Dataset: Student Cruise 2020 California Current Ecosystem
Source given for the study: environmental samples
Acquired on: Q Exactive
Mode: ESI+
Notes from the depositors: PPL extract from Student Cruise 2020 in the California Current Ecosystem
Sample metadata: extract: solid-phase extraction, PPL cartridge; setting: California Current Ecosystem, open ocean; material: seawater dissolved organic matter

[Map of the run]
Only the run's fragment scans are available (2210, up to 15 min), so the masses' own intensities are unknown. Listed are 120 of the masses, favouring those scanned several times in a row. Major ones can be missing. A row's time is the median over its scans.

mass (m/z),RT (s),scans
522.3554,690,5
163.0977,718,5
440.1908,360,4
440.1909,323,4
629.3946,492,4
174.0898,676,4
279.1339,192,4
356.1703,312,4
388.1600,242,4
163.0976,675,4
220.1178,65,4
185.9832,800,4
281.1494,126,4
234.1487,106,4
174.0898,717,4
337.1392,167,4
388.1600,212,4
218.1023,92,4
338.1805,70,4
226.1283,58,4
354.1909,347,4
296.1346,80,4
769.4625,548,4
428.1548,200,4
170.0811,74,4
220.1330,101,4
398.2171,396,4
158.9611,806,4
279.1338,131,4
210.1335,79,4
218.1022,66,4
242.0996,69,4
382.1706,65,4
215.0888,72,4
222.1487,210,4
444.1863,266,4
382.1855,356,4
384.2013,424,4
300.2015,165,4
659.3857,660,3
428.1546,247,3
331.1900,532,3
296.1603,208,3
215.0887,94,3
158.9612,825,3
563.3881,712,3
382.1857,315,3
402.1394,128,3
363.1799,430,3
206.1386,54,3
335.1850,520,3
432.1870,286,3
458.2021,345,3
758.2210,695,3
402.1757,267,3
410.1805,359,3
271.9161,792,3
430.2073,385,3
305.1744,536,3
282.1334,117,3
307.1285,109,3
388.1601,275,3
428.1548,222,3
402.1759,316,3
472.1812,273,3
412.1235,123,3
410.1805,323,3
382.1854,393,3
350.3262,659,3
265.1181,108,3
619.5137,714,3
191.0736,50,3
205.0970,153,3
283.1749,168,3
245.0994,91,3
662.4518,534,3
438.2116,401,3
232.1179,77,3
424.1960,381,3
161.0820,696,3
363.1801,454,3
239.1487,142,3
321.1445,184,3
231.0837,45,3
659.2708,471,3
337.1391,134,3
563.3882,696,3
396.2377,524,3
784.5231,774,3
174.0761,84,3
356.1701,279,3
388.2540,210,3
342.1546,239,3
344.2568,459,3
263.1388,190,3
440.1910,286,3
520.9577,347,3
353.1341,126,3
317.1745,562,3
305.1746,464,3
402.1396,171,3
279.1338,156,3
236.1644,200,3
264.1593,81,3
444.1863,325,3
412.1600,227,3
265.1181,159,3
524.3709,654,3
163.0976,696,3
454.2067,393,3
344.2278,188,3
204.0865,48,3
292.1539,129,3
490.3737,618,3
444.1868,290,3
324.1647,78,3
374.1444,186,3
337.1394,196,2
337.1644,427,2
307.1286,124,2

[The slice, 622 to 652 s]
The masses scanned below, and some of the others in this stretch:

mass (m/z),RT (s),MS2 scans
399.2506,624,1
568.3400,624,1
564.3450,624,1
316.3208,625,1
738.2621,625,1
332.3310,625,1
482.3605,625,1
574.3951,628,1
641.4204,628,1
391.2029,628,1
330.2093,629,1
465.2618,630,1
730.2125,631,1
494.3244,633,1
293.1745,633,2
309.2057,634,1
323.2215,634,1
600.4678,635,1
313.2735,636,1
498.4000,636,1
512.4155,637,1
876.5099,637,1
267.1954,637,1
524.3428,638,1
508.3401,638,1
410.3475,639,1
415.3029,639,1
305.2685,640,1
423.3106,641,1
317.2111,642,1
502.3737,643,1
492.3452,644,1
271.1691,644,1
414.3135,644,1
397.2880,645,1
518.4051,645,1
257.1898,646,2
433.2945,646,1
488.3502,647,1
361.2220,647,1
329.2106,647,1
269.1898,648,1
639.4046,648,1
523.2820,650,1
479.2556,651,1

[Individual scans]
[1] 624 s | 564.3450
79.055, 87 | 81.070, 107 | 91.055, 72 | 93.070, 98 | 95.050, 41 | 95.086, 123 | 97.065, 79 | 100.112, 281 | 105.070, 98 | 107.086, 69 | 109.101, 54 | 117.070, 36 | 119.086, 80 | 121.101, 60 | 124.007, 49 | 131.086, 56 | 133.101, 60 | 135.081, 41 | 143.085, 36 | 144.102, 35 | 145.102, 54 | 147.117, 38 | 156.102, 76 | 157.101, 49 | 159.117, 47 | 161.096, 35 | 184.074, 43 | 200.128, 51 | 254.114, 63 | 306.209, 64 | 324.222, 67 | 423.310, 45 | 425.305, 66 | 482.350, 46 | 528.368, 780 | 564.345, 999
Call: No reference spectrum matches. No formula scored well. Low-mass fragments fit 159.117 C12H15+, 157.101 C12H13+, 156.102 C8H14NO2+, 145.102 C11H13+, 135.081 C9H11O+, 133.101 C10H13+, 131.086 C10H11+, 119.086 C9H11+, 109.101 C8H13+, 107.086 C8H11+, 105.070 C8H9+, 100.112 C6H14N+, 97.065 C6H9O+, 95.086 C7H11+, 95.050 C6H7O+, 93.070 C7H9+, 91.055 C7H7+, 81.070 C6H9+, 79.055 C6H7+.

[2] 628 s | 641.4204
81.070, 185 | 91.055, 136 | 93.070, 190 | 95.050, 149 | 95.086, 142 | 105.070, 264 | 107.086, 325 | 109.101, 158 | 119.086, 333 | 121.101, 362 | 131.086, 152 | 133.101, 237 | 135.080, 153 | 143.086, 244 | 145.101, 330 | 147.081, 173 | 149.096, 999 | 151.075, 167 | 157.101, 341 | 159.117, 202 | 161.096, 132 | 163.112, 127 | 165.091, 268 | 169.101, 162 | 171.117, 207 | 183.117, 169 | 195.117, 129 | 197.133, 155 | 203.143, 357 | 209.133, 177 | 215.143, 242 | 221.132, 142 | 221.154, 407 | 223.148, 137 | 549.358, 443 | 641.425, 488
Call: The ion is C42H57O5+. Estimated probability 0.95. Likely class: Prenol lipids.
Structure candidates for C42H58O6 [M+H-H2O]+, most likely first: Fucoxanthin, CC(=O)OC1CC(C)(C)C(=C=CC(C)=CC=CC(C)=CC=CC=C(C)C=CC=C(C)C(=O)CC23OC2(C)CC(O)CC3(C)C)C(C)(O)C1, p=0.23 | none of these, p=0.77
Peaks: 641.425 = C42H57O5+ precursor | 549.358 = C35H49O5+ (C7H8 lost) | 223.148 = C17H19+ | 221.154 = C14H21O2+ | 221.132 = C17H17+ | 215.143 = C15H19O+ | 209.133 = C16H17+ | 203.143 = C14H19O+ | 197.133 = C15H17+ | 195.117 = C15H15+ | 183.117 = C14H15+ | 171.117 = C13H15+ | 169.101 = C13H13+ | 165.091 = C10H13O2+ | 163.112 = C11H15O+ | 161.096 = C11H13O+ | 159.117 = C12H15+ | 157.101 = C12H13+ | 151.075 = C9H11O2+ | 149.096 = C10H13O+ | 147.081 = C10H11O+ | 145.101 = C11H13+ | 143.086 = C11H11+ | 135.080 = C9H11O+ | 133.101 = C10H13+ | 131.086 = C10H11+ | 121.101 = C9H13+ | 119.086 = C9H11+ | 109.101 = C8H13+ | 107.086 = C8H11+ | 105.070 = C8H9+ | 95.086 = C7H11+ | 95.050 = C6H7O+ | 93.070 = C7H9+ | 91.055 = C7H7+ | 81.070 = C6H9+

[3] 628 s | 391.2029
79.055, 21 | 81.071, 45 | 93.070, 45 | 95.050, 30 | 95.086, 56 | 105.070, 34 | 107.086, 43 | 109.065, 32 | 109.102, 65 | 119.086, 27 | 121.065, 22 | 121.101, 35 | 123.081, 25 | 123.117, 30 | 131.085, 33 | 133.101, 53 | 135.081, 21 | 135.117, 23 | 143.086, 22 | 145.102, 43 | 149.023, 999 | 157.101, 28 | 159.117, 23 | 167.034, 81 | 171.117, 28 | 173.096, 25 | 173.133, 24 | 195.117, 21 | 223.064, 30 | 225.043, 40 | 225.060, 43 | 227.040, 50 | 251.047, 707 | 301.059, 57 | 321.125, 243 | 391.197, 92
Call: The ion is C22H32O4P+.

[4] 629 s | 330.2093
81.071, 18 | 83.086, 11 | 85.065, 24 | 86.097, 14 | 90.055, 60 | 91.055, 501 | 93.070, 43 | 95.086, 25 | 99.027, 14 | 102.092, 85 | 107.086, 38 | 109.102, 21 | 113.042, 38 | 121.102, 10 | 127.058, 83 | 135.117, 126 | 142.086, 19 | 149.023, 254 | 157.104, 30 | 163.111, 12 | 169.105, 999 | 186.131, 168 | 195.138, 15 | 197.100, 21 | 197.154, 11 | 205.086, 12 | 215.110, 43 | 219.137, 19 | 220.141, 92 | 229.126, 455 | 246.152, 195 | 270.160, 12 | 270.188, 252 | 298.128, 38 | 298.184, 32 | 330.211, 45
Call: C17H32NO3S+; most likely C17H31NO3S as [M+H]+. No structure assigned. Estimated probability 0.89.
Peaks: 330.211 = C17H32NO3S+ precursor | 270.188 = C15H28NOS+ (C2H4O2 lost) | 246.152 = C12H24NO2S+ (C5H8O lost) | 229.126 = C12H21O2S+ | 215.110 = C11H19O2S+ | 186.131 = C10H20NS+ | 169.105 = C10H17S+ | 135.117 = C10H15+ | 127.058 = C7H11S+ | 102.092 = C5H12NO+ | 93.070 = C7H9+ | 91.055 = C7H7+ | 90.055 = C3H8NO2+

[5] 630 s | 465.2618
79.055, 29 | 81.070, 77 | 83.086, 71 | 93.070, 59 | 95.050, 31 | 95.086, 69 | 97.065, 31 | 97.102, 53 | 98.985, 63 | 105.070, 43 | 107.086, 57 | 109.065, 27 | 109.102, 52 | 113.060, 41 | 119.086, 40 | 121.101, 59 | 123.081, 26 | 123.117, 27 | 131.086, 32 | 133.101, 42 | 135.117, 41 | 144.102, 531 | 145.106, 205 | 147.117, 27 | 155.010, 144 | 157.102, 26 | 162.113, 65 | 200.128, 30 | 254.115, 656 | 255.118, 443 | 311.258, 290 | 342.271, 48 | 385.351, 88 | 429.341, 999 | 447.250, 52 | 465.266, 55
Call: Tentative composition C22H42O8P+. A better scan would help confirm this.

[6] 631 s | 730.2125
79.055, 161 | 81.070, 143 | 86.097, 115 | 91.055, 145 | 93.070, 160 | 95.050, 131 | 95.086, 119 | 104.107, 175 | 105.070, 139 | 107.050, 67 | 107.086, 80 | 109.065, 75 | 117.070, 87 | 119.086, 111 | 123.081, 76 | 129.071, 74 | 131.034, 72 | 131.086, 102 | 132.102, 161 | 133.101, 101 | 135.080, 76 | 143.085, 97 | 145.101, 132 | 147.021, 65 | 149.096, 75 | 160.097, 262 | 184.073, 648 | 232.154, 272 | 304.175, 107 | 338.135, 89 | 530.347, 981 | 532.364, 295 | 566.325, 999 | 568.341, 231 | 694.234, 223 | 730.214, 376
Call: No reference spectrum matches. No formula scored well. Low-mass fragments fit 160.097 C7H14NO3+, 145.101 C11H13+, 132.102 C6H14NO2+, 131.086 C10H11+, 131.034 C5H7O4+, 129.071 C10H9+, 123.081 C8H11O+, 119.086 C9H11+, 117.070 C9H9+, 109.065 C7H9O+, 107.086 C8H11+, 107.050 C7H7O+, 105.070 C8H9+, 104.107 C5H14NO+, 95.086 C7H11+, 95.050 C6H7O+, 93.070 C7H9+, 91.055 C7H7+, 86.097 C5H12N+, 81.070 C6H9+, 79.055 C6H7+. Possible markers: 104.107 (choline).

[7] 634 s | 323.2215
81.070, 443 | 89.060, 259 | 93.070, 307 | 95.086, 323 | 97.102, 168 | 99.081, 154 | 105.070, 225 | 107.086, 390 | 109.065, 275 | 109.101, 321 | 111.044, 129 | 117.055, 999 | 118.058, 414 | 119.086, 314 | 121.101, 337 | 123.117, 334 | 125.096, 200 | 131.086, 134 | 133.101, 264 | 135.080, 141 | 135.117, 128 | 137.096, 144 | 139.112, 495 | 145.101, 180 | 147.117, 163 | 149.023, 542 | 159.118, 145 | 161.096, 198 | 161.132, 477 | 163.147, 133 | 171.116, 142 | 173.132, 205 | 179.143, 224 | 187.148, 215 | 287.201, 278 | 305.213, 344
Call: C19H31O4+; most likely C19H30O4 as [M+H]+. No structure assigned. Estimated probability 0.72.
Peaks: 287.201 = C19H27O2+ (2 H2O lost) | 187.148 = C14H19+ | 179.143 = C12H19O+ | 173.132 = C13H17+ | 161.132 = C12H17+ | 161.096 = C11H13O+ | 159.118 = C12H15+ | 149.023 = C8H5O3+ | 147.117 = C11H15+ | 145.101 = C11H13+ | 139.112 = C9H15O+ | 137.096 = C9H13O+ | 135.117 = C10H15+ | 135.080 = C9H11O+ | 133.101 = C10H13+ | 131.086 = C10H11+ | 125.096 = C8H13O+ | 123.117 = C9H15+ | 121.101 = C9H13+ | 119.086 = C9H11+ | 117.055 = C5H9O3+ | 111.044 = C6H7O2+ | 109.101 = C8H13+ | 109.065 = C7H9O+ | 107.086 = C8H11+ | 105.070 = C8H9+ | 99.081 = C6H11O+ | 97.102 = C7H13+ | 95.086 = C7H11+ | 93.070 = C7H9+ | 81.070 = C6H9+

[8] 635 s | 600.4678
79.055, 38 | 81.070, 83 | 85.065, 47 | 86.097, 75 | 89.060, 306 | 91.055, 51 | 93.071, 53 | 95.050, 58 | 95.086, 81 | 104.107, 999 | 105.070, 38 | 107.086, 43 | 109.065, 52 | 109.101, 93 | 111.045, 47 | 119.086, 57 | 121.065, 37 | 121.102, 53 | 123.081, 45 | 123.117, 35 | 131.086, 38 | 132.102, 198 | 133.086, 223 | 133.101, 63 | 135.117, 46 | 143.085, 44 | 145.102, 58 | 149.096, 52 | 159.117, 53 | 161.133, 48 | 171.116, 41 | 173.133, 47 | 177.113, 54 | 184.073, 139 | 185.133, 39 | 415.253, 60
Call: Tentative composition C30H66NO10+. Estimated probability 0.90.
Peaks: 177.113 = C8H17O4+ | 173.133 = C13H17+ | 161.133 = C12H17+ | 159.117 = C12H15+ | 149.096 = C10H13O+ | 145.102 = C11H13+ | 143.085 = C11H11+ | 135.117 = C10H15+ | 133.101 = C10H13+ | 133.086 = C6H13O3+ | 123.081 = C8H11O+ | 121.102 = C9H13+ | 119.086 = C9H11+ | 111.045 = C6H7O2+ | 109.101 = C8H13+ | 109.065 = C7H9O+ | 107.086 = C8H11+ | 95.086 = C7H11+ | 95.050 = C6H7O+ | 93.071 = C7H9+ | 91.055 = C7H7+ | 89.060 = C4H9O2+ | 85.065 = C5H9O+ | 81.070 = C6H9+

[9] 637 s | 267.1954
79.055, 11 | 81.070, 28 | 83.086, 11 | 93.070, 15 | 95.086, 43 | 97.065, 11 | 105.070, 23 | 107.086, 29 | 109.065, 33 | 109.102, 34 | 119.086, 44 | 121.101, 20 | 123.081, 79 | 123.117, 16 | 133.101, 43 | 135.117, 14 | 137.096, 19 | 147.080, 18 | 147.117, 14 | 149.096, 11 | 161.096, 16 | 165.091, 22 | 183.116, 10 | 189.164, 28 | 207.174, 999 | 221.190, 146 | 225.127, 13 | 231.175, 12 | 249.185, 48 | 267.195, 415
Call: C16H27O3+; most likely C16H26O3 as [M+H]+. No structure assigned. Estimated probability 0.78.
Structure candidates for C16H26O3 [M+H]+, most likely first: CCCCCCCc1oc(CCC(=O)O)c(C)c1C (in silico), p=0.13 | CCCCCCc1oc(CCCC(=O)O)c(C)c1C (in silico), p=0.03 | none of these, p=0.84
Peaks: 267.195 = C16H27O3+ precursor | 249.185 = C16H25O2+ (H2O lost) | 221.190 = C15H25O+ (CH2O2 lost) | 207.174 = C14H23O+ (C2H4O2 lost) | 133.101 = C10H13+ | 123.081 = C8H11O+ | 119.086 = C9H11+ | 95.086 = C7H11+

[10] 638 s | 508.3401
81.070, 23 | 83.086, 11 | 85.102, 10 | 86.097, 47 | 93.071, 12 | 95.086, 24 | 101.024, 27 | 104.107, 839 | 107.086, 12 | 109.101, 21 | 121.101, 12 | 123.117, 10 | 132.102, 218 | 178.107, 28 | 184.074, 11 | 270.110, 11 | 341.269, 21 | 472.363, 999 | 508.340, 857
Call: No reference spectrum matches. No formula scored well. Low-mass fragments fit 132.102 C6H14NO2+, 104.107 C5H14NO+. Possible markers: 104.107 (choline).

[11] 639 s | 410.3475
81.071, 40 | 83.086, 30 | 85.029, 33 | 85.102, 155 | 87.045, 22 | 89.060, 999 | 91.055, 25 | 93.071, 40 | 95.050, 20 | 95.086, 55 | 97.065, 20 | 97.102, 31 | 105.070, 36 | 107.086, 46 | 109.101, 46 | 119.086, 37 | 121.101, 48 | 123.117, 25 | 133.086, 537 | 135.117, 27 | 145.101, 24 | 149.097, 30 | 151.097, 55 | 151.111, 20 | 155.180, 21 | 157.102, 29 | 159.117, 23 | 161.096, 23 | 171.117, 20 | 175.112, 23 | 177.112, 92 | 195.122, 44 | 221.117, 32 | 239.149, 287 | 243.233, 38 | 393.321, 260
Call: [M+NH4]+ of C21H44O6; a weak lead is 2-[2-[2-[2-(2-undecoxyethoxy)ethoxy]ethoxy]ethoxy]ethanol, CCCCCCCCCCCOCCOCCOCCOCCOCCO or something close to it. Estimated probability 0.64.
Peaks: 239.149 = C10H23O6+ | 195.122 = C8H19O5+ | 151.097 = C6H15O4+ | 121.101 = C9H13+ | 109.101 = C8H13+ | 107.086 = C8H11+ | 95.086 = C7H11+ | 93.071 = C7H9+ | 85.102 = C6H13+

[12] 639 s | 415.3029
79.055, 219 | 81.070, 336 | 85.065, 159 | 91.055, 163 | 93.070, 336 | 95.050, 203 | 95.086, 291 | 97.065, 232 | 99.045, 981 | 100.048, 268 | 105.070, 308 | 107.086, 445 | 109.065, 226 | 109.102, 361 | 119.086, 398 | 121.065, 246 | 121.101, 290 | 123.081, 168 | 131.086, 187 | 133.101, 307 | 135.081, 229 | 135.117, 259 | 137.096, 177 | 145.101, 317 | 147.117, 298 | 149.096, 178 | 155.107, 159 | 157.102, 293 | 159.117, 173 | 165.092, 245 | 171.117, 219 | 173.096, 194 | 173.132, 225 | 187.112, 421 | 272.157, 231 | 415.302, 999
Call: Elutes with scan 11, and together they fit one molecule, C21H44O6, as [M+NH4]+ there and [M+Na]+ here. From this scan alone: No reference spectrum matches. No formula scored well. Low-mass fragments fit 171.117 C13H15+, 165.092 C10H13O2+, 159.117 C12H15+, 157.102 C12H13+, 155.107 C9H15O2+, 149.096 C10H13O+, 145.101 C11H13+, 137.096 C9H13O+, 135.117 C10H15+, 135.081 C9H11O+, 133.101 C10H13+, 131.086 C10H11+, 123.081 C8H11O+, 121.101 C9H13+, 121.065 C8H9O+, 119.086 C9H11+, 109.102 C8H13+, 109.065 C7H9O+, 107.086 C8H11+, 105.070 C8H9+, 99.045 C5H7O2+, 97.065 C6H9O+, 95.086 C7H11+, 95.050 C6H7O+, 93.070 C7H9+, 91.055 C7H7+, 85.065 C5H9O+, 81.070 C6H9+, 79.055 C6H7+. Possible markers: 91.055 (benzyl or tropylium).

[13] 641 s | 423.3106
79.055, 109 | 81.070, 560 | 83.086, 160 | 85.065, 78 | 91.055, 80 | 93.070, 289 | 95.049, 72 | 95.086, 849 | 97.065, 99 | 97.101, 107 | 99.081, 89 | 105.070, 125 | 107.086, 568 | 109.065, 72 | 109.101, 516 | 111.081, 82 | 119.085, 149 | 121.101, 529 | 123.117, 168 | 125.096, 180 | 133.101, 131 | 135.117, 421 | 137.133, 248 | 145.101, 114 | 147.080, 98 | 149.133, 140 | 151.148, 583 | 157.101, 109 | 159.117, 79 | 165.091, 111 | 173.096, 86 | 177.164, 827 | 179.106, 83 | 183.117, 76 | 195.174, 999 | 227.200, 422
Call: C25H43O5+; most likely C25H42O5 as [M+H]+. No structure assigned. Estimated probability 0.88.
Peaks: 227.200 = C14H27O2+ | 195.174 = C13H23O+ | 183.117 = C14H15+ | 179.106 = C11H15O2+ | 177.164 = C13H21+ | 173.096 = C12H13O+ | 165.091 = C10H13O2+ | 159.117 = C12H15+ | 157.101 = C12H13+ | 151.148 = C11H19+ | 149.133 = C11H17+ | 147.080 = C10H11O+ | 145.101 = C11H13+ | 137.133 = C10H17+ | 135.117 = C10H15+ | 133.101 = C10H13+ | 125.096 = C8H13O+ | 123.117 = C9H15+ | 121.101 = C9H13+ | 119.085 = C9H11+ | 111.081 = C7H11O+ | 109.101 = C8H13+ | 109.065 = C7H9O+ | 107.086 = C8H11+ | 105.070 = C8H9+ | 99.081 = C6H11O+ | 97.101 = C7H13+ | 97.065 = C6H9O+ | 95.086 = C7H11+ | 95.049 = C6H7O+ | 93.070 = C7H9+ | 91.055 = C7H7+ | 85.065 = C5H9O+ | 83.086 = C6H11+ | 81.070 = C6H9+ | 79.055 = C6H7+

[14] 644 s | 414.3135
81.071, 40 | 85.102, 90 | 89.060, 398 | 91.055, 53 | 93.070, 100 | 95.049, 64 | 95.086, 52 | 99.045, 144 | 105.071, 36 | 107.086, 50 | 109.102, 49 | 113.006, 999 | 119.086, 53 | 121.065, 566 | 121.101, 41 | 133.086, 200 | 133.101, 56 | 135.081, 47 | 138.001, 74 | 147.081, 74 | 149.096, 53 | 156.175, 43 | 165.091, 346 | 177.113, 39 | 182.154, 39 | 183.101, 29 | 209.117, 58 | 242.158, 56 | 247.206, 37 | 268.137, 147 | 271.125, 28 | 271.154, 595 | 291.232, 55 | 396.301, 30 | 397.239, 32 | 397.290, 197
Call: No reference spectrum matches. No formula scored well. Low-mass fragments fit 149.096 C10H13O+, 133.101 C10H13+, 133.086 C6H13O3+, 121.065 C8H9O+, 119.086 C9H11+, 107.086 C8H11+, 99.045 C5H7O2+, 95.086 C7H11+, 95.049 C6H7O+, 93.070 C7H9+, 91.055 C7H7+, 89.060 C4H9O2+, 85.102 C6H13+. Possible markers: 133.086 (polyethylene glycol unit), 89.060 (polyethylene glycol unit).

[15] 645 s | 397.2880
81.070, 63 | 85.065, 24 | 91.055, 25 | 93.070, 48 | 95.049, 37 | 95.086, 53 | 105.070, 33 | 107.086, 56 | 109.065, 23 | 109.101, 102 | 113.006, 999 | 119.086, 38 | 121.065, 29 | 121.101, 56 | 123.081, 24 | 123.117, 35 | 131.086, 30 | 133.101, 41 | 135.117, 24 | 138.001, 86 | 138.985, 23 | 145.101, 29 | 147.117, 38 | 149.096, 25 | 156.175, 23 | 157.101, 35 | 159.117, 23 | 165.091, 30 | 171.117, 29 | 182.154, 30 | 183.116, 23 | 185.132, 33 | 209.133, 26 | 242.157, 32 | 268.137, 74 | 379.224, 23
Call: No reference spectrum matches. Tentative formulas, best first: C22H41N2O2S+ 0.13. Low-mass fragments fit 121.101 C9H13+, 109.101 C8H13+, 107.086 C8H11+, 95.086 C7H11+, 81.070 C6H9+.

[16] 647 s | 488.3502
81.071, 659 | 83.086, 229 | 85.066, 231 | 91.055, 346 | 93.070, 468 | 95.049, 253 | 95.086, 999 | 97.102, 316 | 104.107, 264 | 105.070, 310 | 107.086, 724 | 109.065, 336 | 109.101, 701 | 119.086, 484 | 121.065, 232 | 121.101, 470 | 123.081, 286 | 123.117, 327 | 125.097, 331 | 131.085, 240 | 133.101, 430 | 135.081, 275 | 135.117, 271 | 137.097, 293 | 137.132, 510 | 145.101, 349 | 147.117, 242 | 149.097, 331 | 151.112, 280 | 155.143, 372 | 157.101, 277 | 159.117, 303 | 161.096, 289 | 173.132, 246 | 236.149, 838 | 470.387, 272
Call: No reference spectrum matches. Tentative formulas, best first: C26H51NO5P+ 0.11. Low-mass fragments fit 161.096 C11H13O+, 159.117 C12H15+, 157.101 C12H13+, 155.143 C10H19O+, 151.112 C10H15O+, 149.097 C10H13O+, 147.117 C11H15+, 137.132 C10H17+, 137.097 C9H13O+, 135.081 C9H11O+, 133.101 C10H13+, 131.085 C10H11+, 125.097 C8H13O+, 123.117 C9H15+, 123.081 C8H11O+, 121.101 C9H13+, 121.065 C8H9O+, 119.086 C9H11+, 109.101 C8H13+, 109.065 C7H9O+, 107.086 C8H11+, 105.070 C8H9+, 104.107 C5H14NO+, 97.102 C7H13+, 95.086 C7H11+, 95.049 C6H7O+, 93.070 C7H9+, 91.055 C7H7+, 83.086 C6H11+, 81.071 C6H9+. Possible markers: 104.107 (choline), 91.055 (benzyl or tropylium).

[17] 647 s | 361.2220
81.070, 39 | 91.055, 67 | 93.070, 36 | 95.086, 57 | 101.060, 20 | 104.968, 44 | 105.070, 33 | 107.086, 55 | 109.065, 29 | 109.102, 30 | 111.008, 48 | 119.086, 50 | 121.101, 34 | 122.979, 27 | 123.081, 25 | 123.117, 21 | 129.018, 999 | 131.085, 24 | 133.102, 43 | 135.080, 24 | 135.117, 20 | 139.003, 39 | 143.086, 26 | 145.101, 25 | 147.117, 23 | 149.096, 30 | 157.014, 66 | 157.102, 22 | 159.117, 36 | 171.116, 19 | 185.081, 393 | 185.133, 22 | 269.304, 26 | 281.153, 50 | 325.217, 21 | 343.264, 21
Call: [M+H]+ of C18H32O7; a weak lead is Tributyl citrate, CCCCOC(=O)CC(O)(CC(=O)OCCCC)C(=O)OCCCC or something close to it. Estimated probability 0.66.
Peaks: 185.081 = C9H13O4+ | 157.014 = C6H5O5+ | 133.102 = C10H13+ | 129.018 = C5H5O4+ | 119.086 = C9H11+ | 111.008 = C5H3O3+ | 107.086 = C8H11+ | 95.086 = C7H11+ | 91.055 = C7H7+

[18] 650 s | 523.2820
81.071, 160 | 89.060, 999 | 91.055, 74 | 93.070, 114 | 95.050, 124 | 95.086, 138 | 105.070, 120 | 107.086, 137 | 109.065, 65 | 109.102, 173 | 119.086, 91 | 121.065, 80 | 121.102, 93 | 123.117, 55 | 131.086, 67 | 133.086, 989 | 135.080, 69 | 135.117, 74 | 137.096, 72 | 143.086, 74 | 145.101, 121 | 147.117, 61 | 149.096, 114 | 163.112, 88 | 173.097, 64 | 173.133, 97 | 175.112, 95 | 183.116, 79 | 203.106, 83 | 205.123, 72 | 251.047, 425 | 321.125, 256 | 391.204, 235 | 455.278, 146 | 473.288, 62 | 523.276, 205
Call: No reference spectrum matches. Tentative formulas, best first: C28H44O7P+ 0.45. Low-mass fragments fit 173.133 C13H17+, 163.112 C11H15O+, 149.096 C10H13O+, 145.101 C11H13+, 143.086 C11H11+, 137.096 C9H13O+, 135.117 C10H15+, 133.086 C6H13O3+, 131.086 C10H11+, 123.117 C9H15+, 121.102 C9H13+, 121.065 C8H9O+, 119.086 C9H11+, 109.102 C8H13+, 109.065 C7H9O+, 107.086 C8H11+, 105.070 C8H9+, 95.086 C7H11+, 95.050 C6H7O+, 93.070 C7H9+, 91.055 C7H7+, 89.060 C4H9O2+. Possible markers: 133.086 (polyethylene glycol unit), 89.060 (polyethylene glycol unit).

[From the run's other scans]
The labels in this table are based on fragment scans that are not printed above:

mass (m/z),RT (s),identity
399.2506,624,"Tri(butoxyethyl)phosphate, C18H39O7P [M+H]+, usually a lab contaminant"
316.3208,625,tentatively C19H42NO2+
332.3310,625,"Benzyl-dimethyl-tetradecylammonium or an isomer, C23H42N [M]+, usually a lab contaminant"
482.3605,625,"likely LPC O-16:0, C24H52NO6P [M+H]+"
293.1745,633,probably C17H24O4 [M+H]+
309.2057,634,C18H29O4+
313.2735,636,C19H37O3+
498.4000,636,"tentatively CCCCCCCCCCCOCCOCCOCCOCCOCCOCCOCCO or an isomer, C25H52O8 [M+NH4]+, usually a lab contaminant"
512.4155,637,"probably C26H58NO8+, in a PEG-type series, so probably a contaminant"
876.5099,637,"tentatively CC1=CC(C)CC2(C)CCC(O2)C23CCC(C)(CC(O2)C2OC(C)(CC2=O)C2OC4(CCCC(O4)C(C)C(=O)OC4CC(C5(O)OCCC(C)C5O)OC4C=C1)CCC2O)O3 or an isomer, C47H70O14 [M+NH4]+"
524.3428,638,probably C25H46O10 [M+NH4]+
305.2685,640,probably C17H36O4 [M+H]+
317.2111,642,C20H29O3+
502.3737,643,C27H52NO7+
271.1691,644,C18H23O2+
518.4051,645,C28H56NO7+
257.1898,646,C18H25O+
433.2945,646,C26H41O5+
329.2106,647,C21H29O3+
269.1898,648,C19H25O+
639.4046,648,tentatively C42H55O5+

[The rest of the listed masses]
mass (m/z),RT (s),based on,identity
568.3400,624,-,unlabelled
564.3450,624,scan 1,unlabelled
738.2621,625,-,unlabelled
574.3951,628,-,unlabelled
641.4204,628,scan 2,C42H57O5+
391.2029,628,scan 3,probably C22H32O4P+
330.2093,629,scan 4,probably C17H31NO3S [M+H]+
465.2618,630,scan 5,tentatively C22H42O8P+
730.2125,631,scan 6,unlabelled
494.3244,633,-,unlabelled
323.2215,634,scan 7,probably C19H30O4 [M+H]+
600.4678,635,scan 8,tentatively C30H66NO10+
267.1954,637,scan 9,probably C16H26O3 [M+H]+
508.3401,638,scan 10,unlabelled
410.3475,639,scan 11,"tentatively 2-[2-[2-[2-(2-undecoxyethoxy)ethoxy]ethoxy]ethoxy]ethanol or an isomer, C21H44O6 [M+NH4]+, usually a lab contaminant"
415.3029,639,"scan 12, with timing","probably [M+Na]+ of the molecule that gives 410.3475 (C21H44O6), usually a lab contaminant"
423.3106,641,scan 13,probably C25H42O5 [M+H]+
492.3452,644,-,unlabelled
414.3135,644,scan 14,unlabelled
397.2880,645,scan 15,unlabelled
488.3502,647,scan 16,unlabelled
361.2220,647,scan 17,"tentatively Tributyl citrate or an isomer, C18H32O7 [M+H]+, usually a lab contaminant"
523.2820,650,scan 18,unlabelled
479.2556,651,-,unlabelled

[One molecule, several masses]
- At 639 s, 2 masses probably come from one molecule, tentatively 2-[2-[2-[2-(2-undecoxyethoxy)ethoxy]ethoxy]ethoxy]ethanol or an isomer (C21H44O6), usually a lab contaminant: 410.3475 [M+NH4]+ and 415.3029 [M+Na]+.